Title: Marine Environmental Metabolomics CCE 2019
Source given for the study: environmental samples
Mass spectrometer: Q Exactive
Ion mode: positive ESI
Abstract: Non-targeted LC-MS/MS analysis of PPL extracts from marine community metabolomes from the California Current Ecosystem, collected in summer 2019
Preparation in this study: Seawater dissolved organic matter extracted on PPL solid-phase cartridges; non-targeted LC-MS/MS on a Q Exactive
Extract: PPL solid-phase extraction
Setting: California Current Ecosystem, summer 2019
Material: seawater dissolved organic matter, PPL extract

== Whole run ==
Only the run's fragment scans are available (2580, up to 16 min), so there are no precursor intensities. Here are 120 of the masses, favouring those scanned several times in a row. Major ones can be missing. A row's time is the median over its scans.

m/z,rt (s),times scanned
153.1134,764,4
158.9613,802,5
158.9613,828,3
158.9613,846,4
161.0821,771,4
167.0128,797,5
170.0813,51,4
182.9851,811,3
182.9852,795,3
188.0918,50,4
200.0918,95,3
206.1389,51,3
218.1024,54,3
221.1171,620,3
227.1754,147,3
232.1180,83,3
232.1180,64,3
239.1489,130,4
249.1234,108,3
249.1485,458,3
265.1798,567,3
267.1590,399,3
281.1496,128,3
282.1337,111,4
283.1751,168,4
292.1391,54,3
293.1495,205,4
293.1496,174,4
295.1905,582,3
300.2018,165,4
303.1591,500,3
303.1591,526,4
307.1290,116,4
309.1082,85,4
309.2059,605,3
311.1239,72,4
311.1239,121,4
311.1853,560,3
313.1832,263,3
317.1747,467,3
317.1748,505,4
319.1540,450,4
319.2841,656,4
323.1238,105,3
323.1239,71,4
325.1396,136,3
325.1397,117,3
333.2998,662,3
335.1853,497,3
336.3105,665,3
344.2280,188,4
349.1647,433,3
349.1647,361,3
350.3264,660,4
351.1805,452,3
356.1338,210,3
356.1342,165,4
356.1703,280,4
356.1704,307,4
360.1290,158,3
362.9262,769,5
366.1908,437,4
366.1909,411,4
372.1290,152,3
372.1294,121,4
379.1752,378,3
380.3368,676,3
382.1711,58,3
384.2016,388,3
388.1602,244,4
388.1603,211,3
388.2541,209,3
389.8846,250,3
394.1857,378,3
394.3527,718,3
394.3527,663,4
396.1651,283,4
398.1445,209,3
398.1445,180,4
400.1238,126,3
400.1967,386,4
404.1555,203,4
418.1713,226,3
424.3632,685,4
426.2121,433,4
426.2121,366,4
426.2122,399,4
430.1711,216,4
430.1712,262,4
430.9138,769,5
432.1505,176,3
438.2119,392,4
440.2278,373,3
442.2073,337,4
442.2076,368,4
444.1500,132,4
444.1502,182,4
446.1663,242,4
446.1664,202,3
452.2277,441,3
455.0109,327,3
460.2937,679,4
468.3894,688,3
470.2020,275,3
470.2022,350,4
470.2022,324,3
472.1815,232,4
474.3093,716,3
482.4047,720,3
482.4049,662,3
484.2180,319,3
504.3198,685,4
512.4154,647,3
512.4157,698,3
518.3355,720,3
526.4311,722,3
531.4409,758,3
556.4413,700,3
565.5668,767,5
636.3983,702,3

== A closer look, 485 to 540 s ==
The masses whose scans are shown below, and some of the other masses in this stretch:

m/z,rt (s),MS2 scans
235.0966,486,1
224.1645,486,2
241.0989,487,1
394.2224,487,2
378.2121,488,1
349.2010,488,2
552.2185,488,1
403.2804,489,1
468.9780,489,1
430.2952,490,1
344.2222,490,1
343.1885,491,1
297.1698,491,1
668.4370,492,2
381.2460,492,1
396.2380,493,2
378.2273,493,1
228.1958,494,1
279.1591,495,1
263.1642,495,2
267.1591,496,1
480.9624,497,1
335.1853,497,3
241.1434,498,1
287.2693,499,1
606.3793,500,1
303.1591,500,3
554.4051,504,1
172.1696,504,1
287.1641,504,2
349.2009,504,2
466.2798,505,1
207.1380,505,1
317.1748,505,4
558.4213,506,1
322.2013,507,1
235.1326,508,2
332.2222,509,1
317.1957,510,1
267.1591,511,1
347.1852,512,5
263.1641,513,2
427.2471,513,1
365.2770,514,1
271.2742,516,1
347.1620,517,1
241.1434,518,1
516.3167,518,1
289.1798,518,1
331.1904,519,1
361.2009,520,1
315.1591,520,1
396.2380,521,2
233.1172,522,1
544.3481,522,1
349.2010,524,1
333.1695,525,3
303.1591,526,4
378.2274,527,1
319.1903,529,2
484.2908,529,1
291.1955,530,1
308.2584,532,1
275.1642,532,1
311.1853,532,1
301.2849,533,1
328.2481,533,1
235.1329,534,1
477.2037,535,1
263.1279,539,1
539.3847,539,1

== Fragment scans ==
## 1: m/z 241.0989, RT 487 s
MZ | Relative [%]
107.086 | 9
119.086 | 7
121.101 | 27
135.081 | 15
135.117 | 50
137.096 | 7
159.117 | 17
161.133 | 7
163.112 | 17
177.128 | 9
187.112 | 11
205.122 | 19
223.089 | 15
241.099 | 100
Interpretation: Ion formula C13H18ClO2+; adduct and structure open. (p = 0.99).
Peak assignments: m/z 107.086 C8H11+ (C5H7ClO2 lost); m/z 119.086 C9H11+ (C4H7ClO2 lost); m/z 121.101 C9H13+ (C4H5ClO2 lost); m/z 135.081 C9H11O+ (C4H7ClO lost); m/z 135.117 C10H15+ (C3H3ClO2 lost); m/z 137.096 C9H13O+ (C4H5ClO lost); m/z 159.117 C12H15+ (CH3ClO2 lost); m/z 161.133 C12H17+ (CHClO2 lost); m/z 163.112 C11H15O+ (C2H3ClO lost); m/z 177.128 C12H17O+ (CHClO lost); m/z 187.112 C13H15O+; m/z 205.122 C13H17O2+ (HCl lost); m/z 223.089 C13H16ClO+ (H2O lost); m/z 241.099 C13H18ClO2+ (precursor)

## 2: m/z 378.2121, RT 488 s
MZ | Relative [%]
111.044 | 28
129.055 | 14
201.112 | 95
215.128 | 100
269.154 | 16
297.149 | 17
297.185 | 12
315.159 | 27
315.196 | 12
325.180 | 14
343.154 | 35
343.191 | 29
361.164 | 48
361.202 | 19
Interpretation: Small ions: 129.055 C6H9O3+, 111.044 C6H7O2+. Formula: undetermined. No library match.

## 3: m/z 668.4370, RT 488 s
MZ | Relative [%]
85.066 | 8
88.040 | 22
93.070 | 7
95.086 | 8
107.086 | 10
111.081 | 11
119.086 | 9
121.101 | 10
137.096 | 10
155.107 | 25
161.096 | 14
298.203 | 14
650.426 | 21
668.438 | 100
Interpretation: Ion formula C36H62NO10+; adduct and structure open. (p = 0.97).
Peak assignments: m/z 85.066 C5H9O+; m/z 88.040 C3H6NO2+; m/z 93.070 C7H9+; m/z 95.086 C7H11+; m/z 107.086 C8H11+; m/z 111.081 C7H11O+; m/z 119.086 C9H11+; m/z 121.101 C9H13+; m/z 137.096 C9H13O+; m/z 155.107 C9H15O2+; m/z 161.096 C11H13O+; m/z 298.203 C16H28NO4+; m/z 668.438 C36H62NO10+ (precursor)

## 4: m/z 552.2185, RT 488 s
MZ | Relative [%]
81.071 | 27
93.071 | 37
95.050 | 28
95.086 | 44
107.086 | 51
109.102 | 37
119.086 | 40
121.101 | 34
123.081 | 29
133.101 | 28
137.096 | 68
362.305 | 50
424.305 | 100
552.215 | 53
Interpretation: Small ions: 137.096 C9H13O+, 123.081 C8H11O+, 121.101 C9H13+, 119.086 C9H11+, 109.102 C8H13+, 107.086 C8H11+, 95.086 C7H11+, 95.050 C6H7O+, 93.071 C7H9+, 81.071 C6H9+. Formula: undetermined. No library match.

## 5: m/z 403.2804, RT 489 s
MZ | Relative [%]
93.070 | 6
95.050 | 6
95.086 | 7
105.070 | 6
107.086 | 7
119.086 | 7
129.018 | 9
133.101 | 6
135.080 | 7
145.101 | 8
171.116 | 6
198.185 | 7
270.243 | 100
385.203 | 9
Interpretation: Ion formula probably C20H39N2O6+. A better scan would help confirm this. (p = 0.83).
Peak assignments: m/z 93.070 C7H9+; m/z 95.050 C6H7O+; m/z 95.086 C7H11+; m/z 105.070 C8H9+; m/z 107.086 C8H11+; m/z 119.086 C9H11+; m/z 129.018 C5H5O4+; m/z 135.080 C9H11O+; m/z 198.185 C12H24NO+; m/z 270.243 C16H32NO2+ (C4H7NO4 lost)

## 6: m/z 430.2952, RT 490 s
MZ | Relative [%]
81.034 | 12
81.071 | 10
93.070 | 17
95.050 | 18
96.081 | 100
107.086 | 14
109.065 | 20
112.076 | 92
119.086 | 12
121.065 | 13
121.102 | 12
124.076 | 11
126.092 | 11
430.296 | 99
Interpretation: Ion formula C26H40NO4+; adduct and structure open. (p = 1.00).
Peak assignments: m/z 81.034 C5H5O+; m/z 81.071 C6H9+; m/z 93.070 C7H9+; m/z 95.050 C6H7O+; m/z 96.081 C6H10N+; m/z 107.086 C8H11+; m/z 109.065 C7H9O+; m/z 112.076 C6H10NO+; m/z 119.086 C9H11+; m/z 121.065 C8H9O+; m/z 121.102 C9H13+; m/z 124.076 C7H10NO+; m/z 126.092 C7H12NO+; m/z 430.296 C26H40NO4+ (precursor)

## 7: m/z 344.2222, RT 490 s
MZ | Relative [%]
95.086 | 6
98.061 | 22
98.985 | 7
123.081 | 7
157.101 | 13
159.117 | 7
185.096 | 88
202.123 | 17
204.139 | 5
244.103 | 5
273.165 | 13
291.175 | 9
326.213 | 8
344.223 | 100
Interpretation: Ion formula C21H30NO3+; adduct and structure open. (p = 1.00).
Peak assignments: m/z 95.086 C7H11+; m/z 98.061 C5H8NO+; m/z 123.081 C8H11O+; m/z 157.101 C12H13+ (C9H17NO3 lost); m/z 159.117 C12H15+ (C9H15NO3 lost); m/z 185.096 C13H13O+ (C8H17NO2 lost); m/z 202.123 C13H16NO+ (C8H14O2 lost); m/z 204.139 C13H18NO+ (C8H12O2 lost); m/z 273.165 C21H21+; m/z 291.175 C21H23O+ (2 H2O + NH3 lost); m/z 326.213 C21H28NO2+ (H2O lost); m/z 344.223 C21H30NO3+ (precursor)

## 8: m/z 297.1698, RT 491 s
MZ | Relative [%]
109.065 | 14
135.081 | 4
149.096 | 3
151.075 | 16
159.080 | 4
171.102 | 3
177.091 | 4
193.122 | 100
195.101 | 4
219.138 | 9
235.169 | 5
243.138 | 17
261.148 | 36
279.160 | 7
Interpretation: Ion C16H25O5+, likely [M+H]+ of C16H24O5; structure open. (p = 0.71).
Peak assignments: m/z 109.065 C7H9O+ (C9H16O4 lost); m/z 151.075 C9H11O2+ (C7H14O3 lost); m/z 159.080 C11H11O+; m/z 193.122 C12H17O2+ (C4H8O3 lost); m/z 195.101 C11H15O3+ (C5H10O2 lost); m/z 219.138 C14H19O2+ (C2H6O3 lost); m/z 235.169 C15H23O2+ (CH2O3 lost); m/z 243.138 C16H19O2+ (3 H2O lost); m/z 261.148 C16H21O3+ (2 H2O lost); m/z 279.160 C16H23O4+ (H2O lost)

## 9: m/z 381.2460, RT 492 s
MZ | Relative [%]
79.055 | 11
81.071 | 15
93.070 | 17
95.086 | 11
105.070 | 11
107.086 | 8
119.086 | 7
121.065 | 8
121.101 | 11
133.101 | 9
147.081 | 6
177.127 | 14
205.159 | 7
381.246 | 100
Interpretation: Level 4: C22H37O3S+.
Peak assignments: m/z 79.055 C6H7+; m/z 81.071 C6H9+; m/z 93.070 C7H9+; m/z 95.086 C7H11+; m/z 105.070 C8H9+; m/z 107.086 C8H11+; m/z 119.086 C9H11+; m/z 121.065 C8H9O+; m/z 121.101 C9H13+; m/z 147.081 C10H11O+; m/z 177.127 C12H17O+; m/z 205.159 C14H21O+ (C8H16O2S lost); m/z 381.246 C22H37O3S+ (precursor)

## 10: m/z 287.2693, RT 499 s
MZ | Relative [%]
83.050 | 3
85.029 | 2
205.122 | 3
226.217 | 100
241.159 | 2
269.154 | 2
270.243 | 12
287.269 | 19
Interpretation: Ion C16H35N2O2+, likely [M+H]+ of C16H34N2O2; structure open. (p = 0.98).
Structure candidates for C16H34N2O2 [M+H]+, most likely first: N-[2-(2-hydroxyethylamino)ethyl]dodecanamide, CCCCCCCCCCCC(=O)NCCNCCO, p=0.46; none of these, p=0.54
Peak assignments: m/z 226.217 C14H28NO+ (C2H7NO lost); m/z 270.243 C16H32NO2+ (NH3 lost); m/z 287.269 C16H35N2O2+ (precursor)

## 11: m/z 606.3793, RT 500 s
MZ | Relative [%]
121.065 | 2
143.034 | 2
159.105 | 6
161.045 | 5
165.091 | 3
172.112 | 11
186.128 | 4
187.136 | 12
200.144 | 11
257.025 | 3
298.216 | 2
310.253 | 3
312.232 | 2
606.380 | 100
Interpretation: Small ions: 172.112 C12H14N+, 121.065 C8H9O+. Formula: undetermined. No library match.

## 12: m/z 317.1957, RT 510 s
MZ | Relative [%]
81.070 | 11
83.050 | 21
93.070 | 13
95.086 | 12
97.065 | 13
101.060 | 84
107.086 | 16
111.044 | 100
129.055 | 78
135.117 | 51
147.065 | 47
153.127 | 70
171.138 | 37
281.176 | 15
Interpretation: Ion C16H29O6+, likely [M+H]+ of C16H28O6; structure open. (p = 0.97).
Peak assignments: m/z 81.070 C6H9+; m/z 83.050 C5H7O+; m/z 93.070 C7H9+; m/z 95.086 C7H11+; m/z 97.065 C6H9O+; m/z 101.060 C5H9O2+; m/z 107.086 C8H11+; m/z 111.044 C6H7O2+; m/z 129.055 C6H9O3+ (C10H20O3 lost); m/z 135.117 C10H15+ (C6H14O6 lost); m/z 147.065 C6H11O4+ (C10H18O2 lost); m/z 153.127 C10H17O+ (C6H12O5 lost); m/z 171.138 C10H19O2+ (C6H10O4 lost); m/z 281.176 C16H25O4+ (2 H2O lost)

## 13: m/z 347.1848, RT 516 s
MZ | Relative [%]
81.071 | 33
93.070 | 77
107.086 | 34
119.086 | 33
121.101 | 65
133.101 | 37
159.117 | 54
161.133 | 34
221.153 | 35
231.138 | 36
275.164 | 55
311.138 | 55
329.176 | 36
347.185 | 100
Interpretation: Ion formula C20H27O5+; adduct and structure open. (p = 1.00).
Peak assignments: m/z 81.071 C6H9+; m/z 93.070 C7H9+; m/z 107.086 C8H11+; m/z 119.086 C9H11+; m/z 121.101 C9H13+; m/z 159.117 C12H15+ (C8H12O5 lost); m/z 161.133 C12H17+ (C8H10O5 lost); m/z 231.138 C15H19O2+ (C5H8O3 lost); m/z 275.164 C17H23O3+ (C3H4O2 lost); m/z 329.176 C20H25O4+ (H2O lost); m/z 347.185 C20H27O5+ (precursor)

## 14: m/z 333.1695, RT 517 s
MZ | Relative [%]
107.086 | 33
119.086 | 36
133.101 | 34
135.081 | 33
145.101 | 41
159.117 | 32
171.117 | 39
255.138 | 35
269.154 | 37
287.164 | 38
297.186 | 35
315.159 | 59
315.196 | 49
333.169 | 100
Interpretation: Ion formula C19H25O5+; adduct and structure open. (p = 0.99).
Peak assignments: m/z 107.086 C8H11+; m/z 119.086 C9H11+; m/z 135.081 C9H11O+ (C10H14O4 lost); m/z 159.117 C12H15+ (C7H10O5 lost); m/z 171.117 C13H15+ (C6H10O5 lost); m/z 255.138 C17H19O2+ (C2H6O3 lost); m/z 269.154 C18H21O2+ (CH2O2 + H2O lost); m/z 287.164 C18H23O3+ (CH2O2 lost); m/z 315.159 C19H23O4+ (H2O lost); m/z 333.169 C19H25O5+ (precursor)

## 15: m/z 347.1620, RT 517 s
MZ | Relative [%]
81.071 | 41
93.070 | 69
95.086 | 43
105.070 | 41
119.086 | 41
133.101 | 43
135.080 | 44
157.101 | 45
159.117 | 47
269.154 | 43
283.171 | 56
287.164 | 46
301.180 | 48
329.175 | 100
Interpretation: Small ions: 159.117 C12H15+, 157.101 C12H13+, 119.086 C9H11+, 105.070 C8H9+, 95.086 C7H11+, 93.070 C7H9+, 81.071 C6H9+. Formula: undetermined. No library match.

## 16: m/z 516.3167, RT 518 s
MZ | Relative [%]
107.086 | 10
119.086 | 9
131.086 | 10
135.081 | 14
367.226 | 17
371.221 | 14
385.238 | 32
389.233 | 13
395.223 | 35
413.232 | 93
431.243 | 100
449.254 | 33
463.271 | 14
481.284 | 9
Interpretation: Ion C26H46NO9+, likely [M+NH4]+ of C26H42O9; structure open. (p = 0.99).
Peak assignments: m/z 107.086 C8H11+; m/z 119.086 C9H11+; m/z 131.086 C10H11+; m/z 135.081 C9H11O+; m/z 385.238 C24H33O4+; m/z 389.233 C23H33O5+; m/z 413.232 C25H33O5+; m/z 431.243 C25H35O6+; m/z 449.254 C25H37O7+; m/z 463.271 C26H39O7+ (2 H2O + NH3 lost)

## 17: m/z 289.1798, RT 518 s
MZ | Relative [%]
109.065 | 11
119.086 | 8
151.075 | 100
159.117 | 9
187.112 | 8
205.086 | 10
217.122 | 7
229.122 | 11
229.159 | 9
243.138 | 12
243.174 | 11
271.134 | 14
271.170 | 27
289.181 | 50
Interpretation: Ion formula C18H25O3+; adduct and structure open. (p = 1.00).
Peak assignments: m/z 109.065 C7H9O+ (C11H16O2 lost); m/z 119.086 C9H11+ (C9H14O3 lost); m/z 151.075 C9H11O2+ (C9H14O lost); m/z 159.117 C12H15+ (C6H10O3 lost); m/z 187.112 C13H15O+ (C5H10O2 lost); m/z 205.086 C12H13O3+ (C6H12 lost); m/z 217.122 C14H17O2+ (C4H8O lost); m/z 229.122 C15H17O2+ (C3H8O lost); m/z 229.159 C16H21O+ (C2H4O2 lost); m/z 243.138 C16H19O2+ (C2H6O lost); m/z 243.174 C17H23O+ (CH2O2 lost); m/z 271.170 C18H23O2+ (H2O lost); m/z 289.181 C18H25O3+ (precursor)

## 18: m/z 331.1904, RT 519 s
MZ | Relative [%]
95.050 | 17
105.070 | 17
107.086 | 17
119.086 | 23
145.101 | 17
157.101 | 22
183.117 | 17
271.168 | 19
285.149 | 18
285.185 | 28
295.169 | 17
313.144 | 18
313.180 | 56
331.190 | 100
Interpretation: Ion formula C20H27O4+; adduct and structure open. (p = 1.00).
Peak assignments: m/z 95.050 C6H7O+; m/z 105.070 C8H9+; m/z 107.086 C8H11+; m/z 119.086 C9H11+; m/z 157.101 C12H13+ (C8H14O4 lost); m/z 183.117 C14H15+ (C6H12O4 lost); m/z 285.149 C18H21O3+ (C2H6O lost); m/z 285.185 C19H25O2+ (CH2O2 lost); m/z 295.169 C20H23O2+ (2 H2O lost); m/z 313.180 C20H25O3+ (H2O lost); m/z 331.190 C20H27O4+ (precursor)

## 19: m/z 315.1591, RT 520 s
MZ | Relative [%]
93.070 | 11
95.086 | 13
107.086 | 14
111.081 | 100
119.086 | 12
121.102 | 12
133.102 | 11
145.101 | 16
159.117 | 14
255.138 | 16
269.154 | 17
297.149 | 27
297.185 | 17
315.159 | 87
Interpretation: Ion formula C19H23O4+; adduct and structure open. (p = 0.99).
Peak assignments: m/z 93.070 C7H9+; m/z 95.086 C7H11+; m/z 107.086 C8H11+; m/z 111.081 C7H11O+; m/z 119.086 C9H11+ (C10H12O4 lost); m/z 121.102 C9H13+ (C10H10O4 lost); m/z 159.117 C12H15+ (C7H8O4 lost); m/z 269.154 C18H21O2+ (CH2O2 lost); m/z 297.149 C19H21O3+ (H2O lost); m/z 315.159 C19H23O4+ (precursor)

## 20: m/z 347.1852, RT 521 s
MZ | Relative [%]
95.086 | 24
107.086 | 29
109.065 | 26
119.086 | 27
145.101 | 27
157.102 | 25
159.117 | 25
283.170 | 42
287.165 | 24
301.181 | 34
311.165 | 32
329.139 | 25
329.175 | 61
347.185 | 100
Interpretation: Ion formula C20H27O5+; adduct and structure open. (p = 0.99).
Peak assignments: m/z 95.086 C7H11+; m/z 107.086 C8H11+; m/z 109.065 C7H9O+; m/z 119.086 C9H11+; m/z 157.102 C12H13+ (C8H14O5 lost); m/z 159.117 C12H15+ (C8H12O5 lost); m/z 283.170 C19H23O2+ (CH2O2 + H2O lost); m/z 287.165 C18H23O3+ (C2H4O2 lost); m/z 301.181 C19H25O3+ (CH2O2 lost); m/z 311.165 C20H23O3+ (2 H2O lost); m/z 329.175 C20H25O4+ (H2O lost); m/z 347.185 C20H27O5+ (precursor)

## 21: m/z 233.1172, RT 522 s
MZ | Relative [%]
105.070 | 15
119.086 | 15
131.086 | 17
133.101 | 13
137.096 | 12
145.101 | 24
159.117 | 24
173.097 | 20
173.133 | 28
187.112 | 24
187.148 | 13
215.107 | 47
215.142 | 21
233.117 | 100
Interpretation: Ion formula C14H17O3+; adduct and structure open. (p = 1.00).
Peak assignments: m/z 105.070 C8H9+ (C6H8O3 lost); m/z 119.086 C9H11+ (C5H6O3 lost); m/z 131.086 C10H11+ (C4H6O3 lost); m/z 137.096 C9H13O+ (C5H4O2 lost); m/z 159.117 C12H15+ (C2H2O3 lost); m/z 173.097 C12H13O+ (C2H4O2 lost); m/z 187.112 C13H15O+ (CH2O2 lost); m/z 215.107 C14H15O2+ (H2O lost); m/z 233.117 C14H17O3+ (precursor)

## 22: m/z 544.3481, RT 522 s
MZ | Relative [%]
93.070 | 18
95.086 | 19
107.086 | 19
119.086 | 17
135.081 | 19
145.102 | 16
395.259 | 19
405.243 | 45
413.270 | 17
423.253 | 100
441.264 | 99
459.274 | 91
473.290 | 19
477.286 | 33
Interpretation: Ion C28H50NO9+, likely [M+NH4]+ of C28H46O9; structure open. (p = 0.95).
Peak assignments: m/z 93.070 C7H9+; m/z 95.086 C7H11+; m/z 107.086 C8H11+; m/z 119.086 C9H11+; m/z 135.081 C9H11O+; m/z 395.259 C26H35O3+; m/z 413.270 C26H37O4+; m/z 441.264 C27H37O5+; m/z 459.274 C27H39O6+; m/z 473.290 C28H41O6+; m/z 477.286 C27H41O7+

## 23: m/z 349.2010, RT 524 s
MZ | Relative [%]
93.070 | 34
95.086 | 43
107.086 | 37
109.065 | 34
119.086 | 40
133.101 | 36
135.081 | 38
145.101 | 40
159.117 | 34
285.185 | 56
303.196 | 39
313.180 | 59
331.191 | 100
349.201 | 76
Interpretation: Ion C20H29O5+, likely [M+H]+ of C20H28O5; structure open. (p = 0.90).
Peak assignments: m/z 93.070 C7H9+; m/z 95.086 C7H11+; m/z 107.086 C8H11+; m/z 109.065 C7H9O+; m/z 119.086 C9H11+; m/z 135.081 C9H11O+; m/z 159.117 C12H15+ (C8H14O5 lost); m/z 285.185 C19H25O2+ (CH2O2 + H2O lost); m/z 303.196 C19H27O3+ (CH2O2 lost); m/z 331.191 C20H27O4+ (H2O lost); m/z 349.201 C20H29O5+ (precursor)

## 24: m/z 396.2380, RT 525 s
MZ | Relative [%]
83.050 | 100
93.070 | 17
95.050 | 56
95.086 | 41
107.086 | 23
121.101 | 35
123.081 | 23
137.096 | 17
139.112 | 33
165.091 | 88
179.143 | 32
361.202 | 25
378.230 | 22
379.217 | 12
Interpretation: Ion formula C21H34NO6+; adduct and structure open. (p = 1.00).
Peak assignments: m/z 83.050 C5H7O+; m/z 93.070 C7H9+; m/z 95.050 C6H7O+; m/z 95.086 C7H11+; m/z 107.086 C8H11+; m/z 121.101 C9H13+; m/z 123.081 C8H11O+; m/z 137.096 C9H13O+; m/z 139.112 C9H15O+; m/z 165.091 C10H13O2+; m/z 179.143 C12H19O+; m/z 361.202 C21H29O5+ (H2O + NH3 lost); m/z 378.230 C21H32NO5+ (H2O lost)

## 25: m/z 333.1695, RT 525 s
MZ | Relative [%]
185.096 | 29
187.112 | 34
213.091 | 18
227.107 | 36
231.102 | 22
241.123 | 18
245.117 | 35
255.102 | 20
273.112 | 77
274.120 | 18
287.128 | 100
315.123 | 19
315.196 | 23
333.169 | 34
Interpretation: Ion formula C19H25O5+; adduct and structure open. (p = 1.00).
Peak assignments: m/z 185.096 C13H13O+ (C6H12O4 lost); m/z 187.112 C13H15O+ (C6H10O4 lost); m/z 213.091 C14H13O2+ (C5H12O3 lost); m/z 227.107 C15H15O2+ (C4H10O3 lost); m/z 231.102 C14H15O3+ (C5H10O2 lost); m/z 241.123 C16H17O2+ (C3H8O3 lost); m/z 245.117 C15H17O3+ (C4H8O2 lost); m/z 255.102 C16H15O3+; m/z 273.112 C16H17O4+ (C3H8O lost); m/z 274.120 C16H18O4+•; m/z 287.128 C17H19O4+ (C2H6O lost); m/z 333.169 C19H25O5+ (precursor)

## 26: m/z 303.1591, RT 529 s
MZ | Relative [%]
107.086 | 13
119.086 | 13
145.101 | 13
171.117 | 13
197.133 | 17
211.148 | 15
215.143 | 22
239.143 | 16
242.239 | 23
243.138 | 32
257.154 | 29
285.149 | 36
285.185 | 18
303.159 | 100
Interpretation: Ion formula C18H23O4+; adduct and structure open. (p = 1.00).
Peak assignments: m/z 107.086 C8H11+ (C10H12O4 lost); m/z 119.086 C9H11+ (C9H12O4 lost); m/z 171.117 C13H15+ (C5H8O4 lost); m/z 197.133 C15H17+ (C3H6O4 lost); m/z 211.148 C16H19+ (C2H4O4 lost); m/z 215.143 C15H19O+ (C3H4O3 lost); m/z 239.143 C17H19O+ (CH2O2 + H2O lost); m/z 243.138 C16H19O2+ (C2H4O2 lost); m/z 257.154 C17H21O2+ (CH2O2 lost); m/z 285.149 C18H21O3+ (H2O lost); m/z 303.159 C18H23O4+ (precursor)

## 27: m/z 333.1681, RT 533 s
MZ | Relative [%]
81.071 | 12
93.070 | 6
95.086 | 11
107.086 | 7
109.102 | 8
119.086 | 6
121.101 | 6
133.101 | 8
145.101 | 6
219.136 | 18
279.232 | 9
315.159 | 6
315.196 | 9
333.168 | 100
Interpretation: Ion formula C17H26NaO5+; adduct and structure open. Another ion of the same compound would help confirm this. (p = 0.91).
Peak assignments: m/z 81.071 C6H9+; m/z 93.070 C7H9+; m/z 95.086 C7H11+; m/z 107.086 C8H11+; m/z 109.102 C8H13+; m/z 119.086 C9H11+; m/z 121.101 C9H13+; m/z 219.136 C12H20NaO2+ (C5H6O3 lost); m/z 315.159 C17H24NaO4+ (H2O lost); m/z 333.168 C17H26NaO5+ (precursor)

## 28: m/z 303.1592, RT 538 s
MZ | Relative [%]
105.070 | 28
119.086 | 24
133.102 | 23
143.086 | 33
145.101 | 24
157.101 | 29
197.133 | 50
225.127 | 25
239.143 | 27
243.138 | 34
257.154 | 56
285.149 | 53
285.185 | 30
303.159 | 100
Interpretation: Ion formula C18H23O4+; adduct and structure open. (p = 1.00).
Peak assignments: m/z 105.070 C8H9+ (C10H14O4 lost); m/z 119.086 C9H11+ (C9H12O4 lost); m/z 143.086 C11H11+ (C7H12O4 lost); m/z 157.101 C12H13+ (C6H10O4 lost); m/z 197.133 C15H17+ (C3H6O4 lost); m/z 239.143 C17H19O+ (CH2O2 + H2O lost); m/z 243.138 C16H19O2+ (C2H4O2 lost); m/z 257.154 C17H21O2+ (CH2O2 lost); m/z 285.149 C18H21O3+ (H2O lost); m/z 303.159 C18H23O4+ (precursor)

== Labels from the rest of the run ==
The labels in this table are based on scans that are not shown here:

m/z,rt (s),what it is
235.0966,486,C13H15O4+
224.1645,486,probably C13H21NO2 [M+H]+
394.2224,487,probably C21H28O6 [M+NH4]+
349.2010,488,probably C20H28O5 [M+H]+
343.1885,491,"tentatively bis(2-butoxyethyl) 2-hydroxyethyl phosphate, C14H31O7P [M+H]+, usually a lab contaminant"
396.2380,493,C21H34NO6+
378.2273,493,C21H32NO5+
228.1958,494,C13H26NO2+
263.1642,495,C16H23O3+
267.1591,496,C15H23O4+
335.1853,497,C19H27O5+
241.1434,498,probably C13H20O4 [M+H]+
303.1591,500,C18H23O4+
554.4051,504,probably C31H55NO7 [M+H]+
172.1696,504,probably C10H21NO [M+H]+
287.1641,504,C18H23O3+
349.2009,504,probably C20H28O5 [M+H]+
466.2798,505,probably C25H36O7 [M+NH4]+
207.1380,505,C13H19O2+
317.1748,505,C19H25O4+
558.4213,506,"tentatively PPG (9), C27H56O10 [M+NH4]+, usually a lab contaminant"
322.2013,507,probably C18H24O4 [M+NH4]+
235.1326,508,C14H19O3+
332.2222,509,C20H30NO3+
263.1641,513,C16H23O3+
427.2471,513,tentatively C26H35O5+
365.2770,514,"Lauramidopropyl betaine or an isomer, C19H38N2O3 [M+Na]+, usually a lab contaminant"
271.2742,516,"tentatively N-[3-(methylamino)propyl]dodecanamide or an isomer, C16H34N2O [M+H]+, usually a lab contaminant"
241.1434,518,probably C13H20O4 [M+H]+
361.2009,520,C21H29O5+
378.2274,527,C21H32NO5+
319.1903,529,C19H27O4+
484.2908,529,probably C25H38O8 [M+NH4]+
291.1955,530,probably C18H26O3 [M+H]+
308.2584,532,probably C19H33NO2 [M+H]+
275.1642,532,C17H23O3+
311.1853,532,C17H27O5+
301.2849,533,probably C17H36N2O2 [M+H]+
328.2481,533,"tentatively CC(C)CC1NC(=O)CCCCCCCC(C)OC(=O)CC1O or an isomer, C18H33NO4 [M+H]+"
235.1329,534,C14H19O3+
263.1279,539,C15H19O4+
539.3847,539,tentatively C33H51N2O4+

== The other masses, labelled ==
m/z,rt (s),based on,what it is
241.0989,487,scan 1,C13H18ClO2+
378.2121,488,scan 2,unknown
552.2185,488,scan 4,unknown
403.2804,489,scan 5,tentatively C20H39N2O6+
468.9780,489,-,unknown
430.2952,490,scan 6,C26H40NO4+
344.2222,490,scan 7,C21H30NO3+
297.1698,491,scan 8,probably C16H24O5 [M+H]+
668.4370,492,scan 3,C36H62NO10+
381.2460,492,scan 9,C22H37O3S+
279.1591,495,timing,probably [M+H-H2O]+ of the molecule that gives 297.1698 (C16H24O5)
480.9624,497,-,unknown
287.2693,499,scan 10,probably C16H34N2O2 [M+H]+
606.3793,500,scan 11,unknown
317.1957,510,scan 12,probably C16H28O6 [M+H]+
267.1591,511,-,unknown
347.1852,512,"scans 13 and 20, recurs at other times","C20H27O5+ (perhaps background, or a peak's tail)"
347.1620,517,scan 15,unknown
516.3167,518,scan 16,probably C26H42O9 [M+NH4]+
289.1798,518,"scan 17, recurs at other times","C18H25O3+ (perhaps background, or a peak's tail)"
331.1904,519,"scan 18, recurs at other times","C20H27O4+ (perhaps background, or a peak's tail)"
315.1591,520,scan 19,C19H23O4+
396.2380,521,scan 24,C21H34NO6+
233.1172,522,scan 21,C14H17O3+
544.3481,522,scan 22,probably C28H46O9 [M+NH4]+
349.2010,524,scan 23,probably C20H28O5 [M+H]+
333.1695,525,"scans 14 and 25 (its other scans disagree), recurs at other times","C19H25O5+ (perhaps background, or a peak's tail)"
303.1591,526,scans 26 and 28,C18H23O4+
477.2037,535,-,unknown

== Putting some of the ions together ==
- At 491 s, 2 masses probably come from one molecule, C16H24O5: 297.1698 [M+H]+ and 279.1591 [M+H-H2O]+.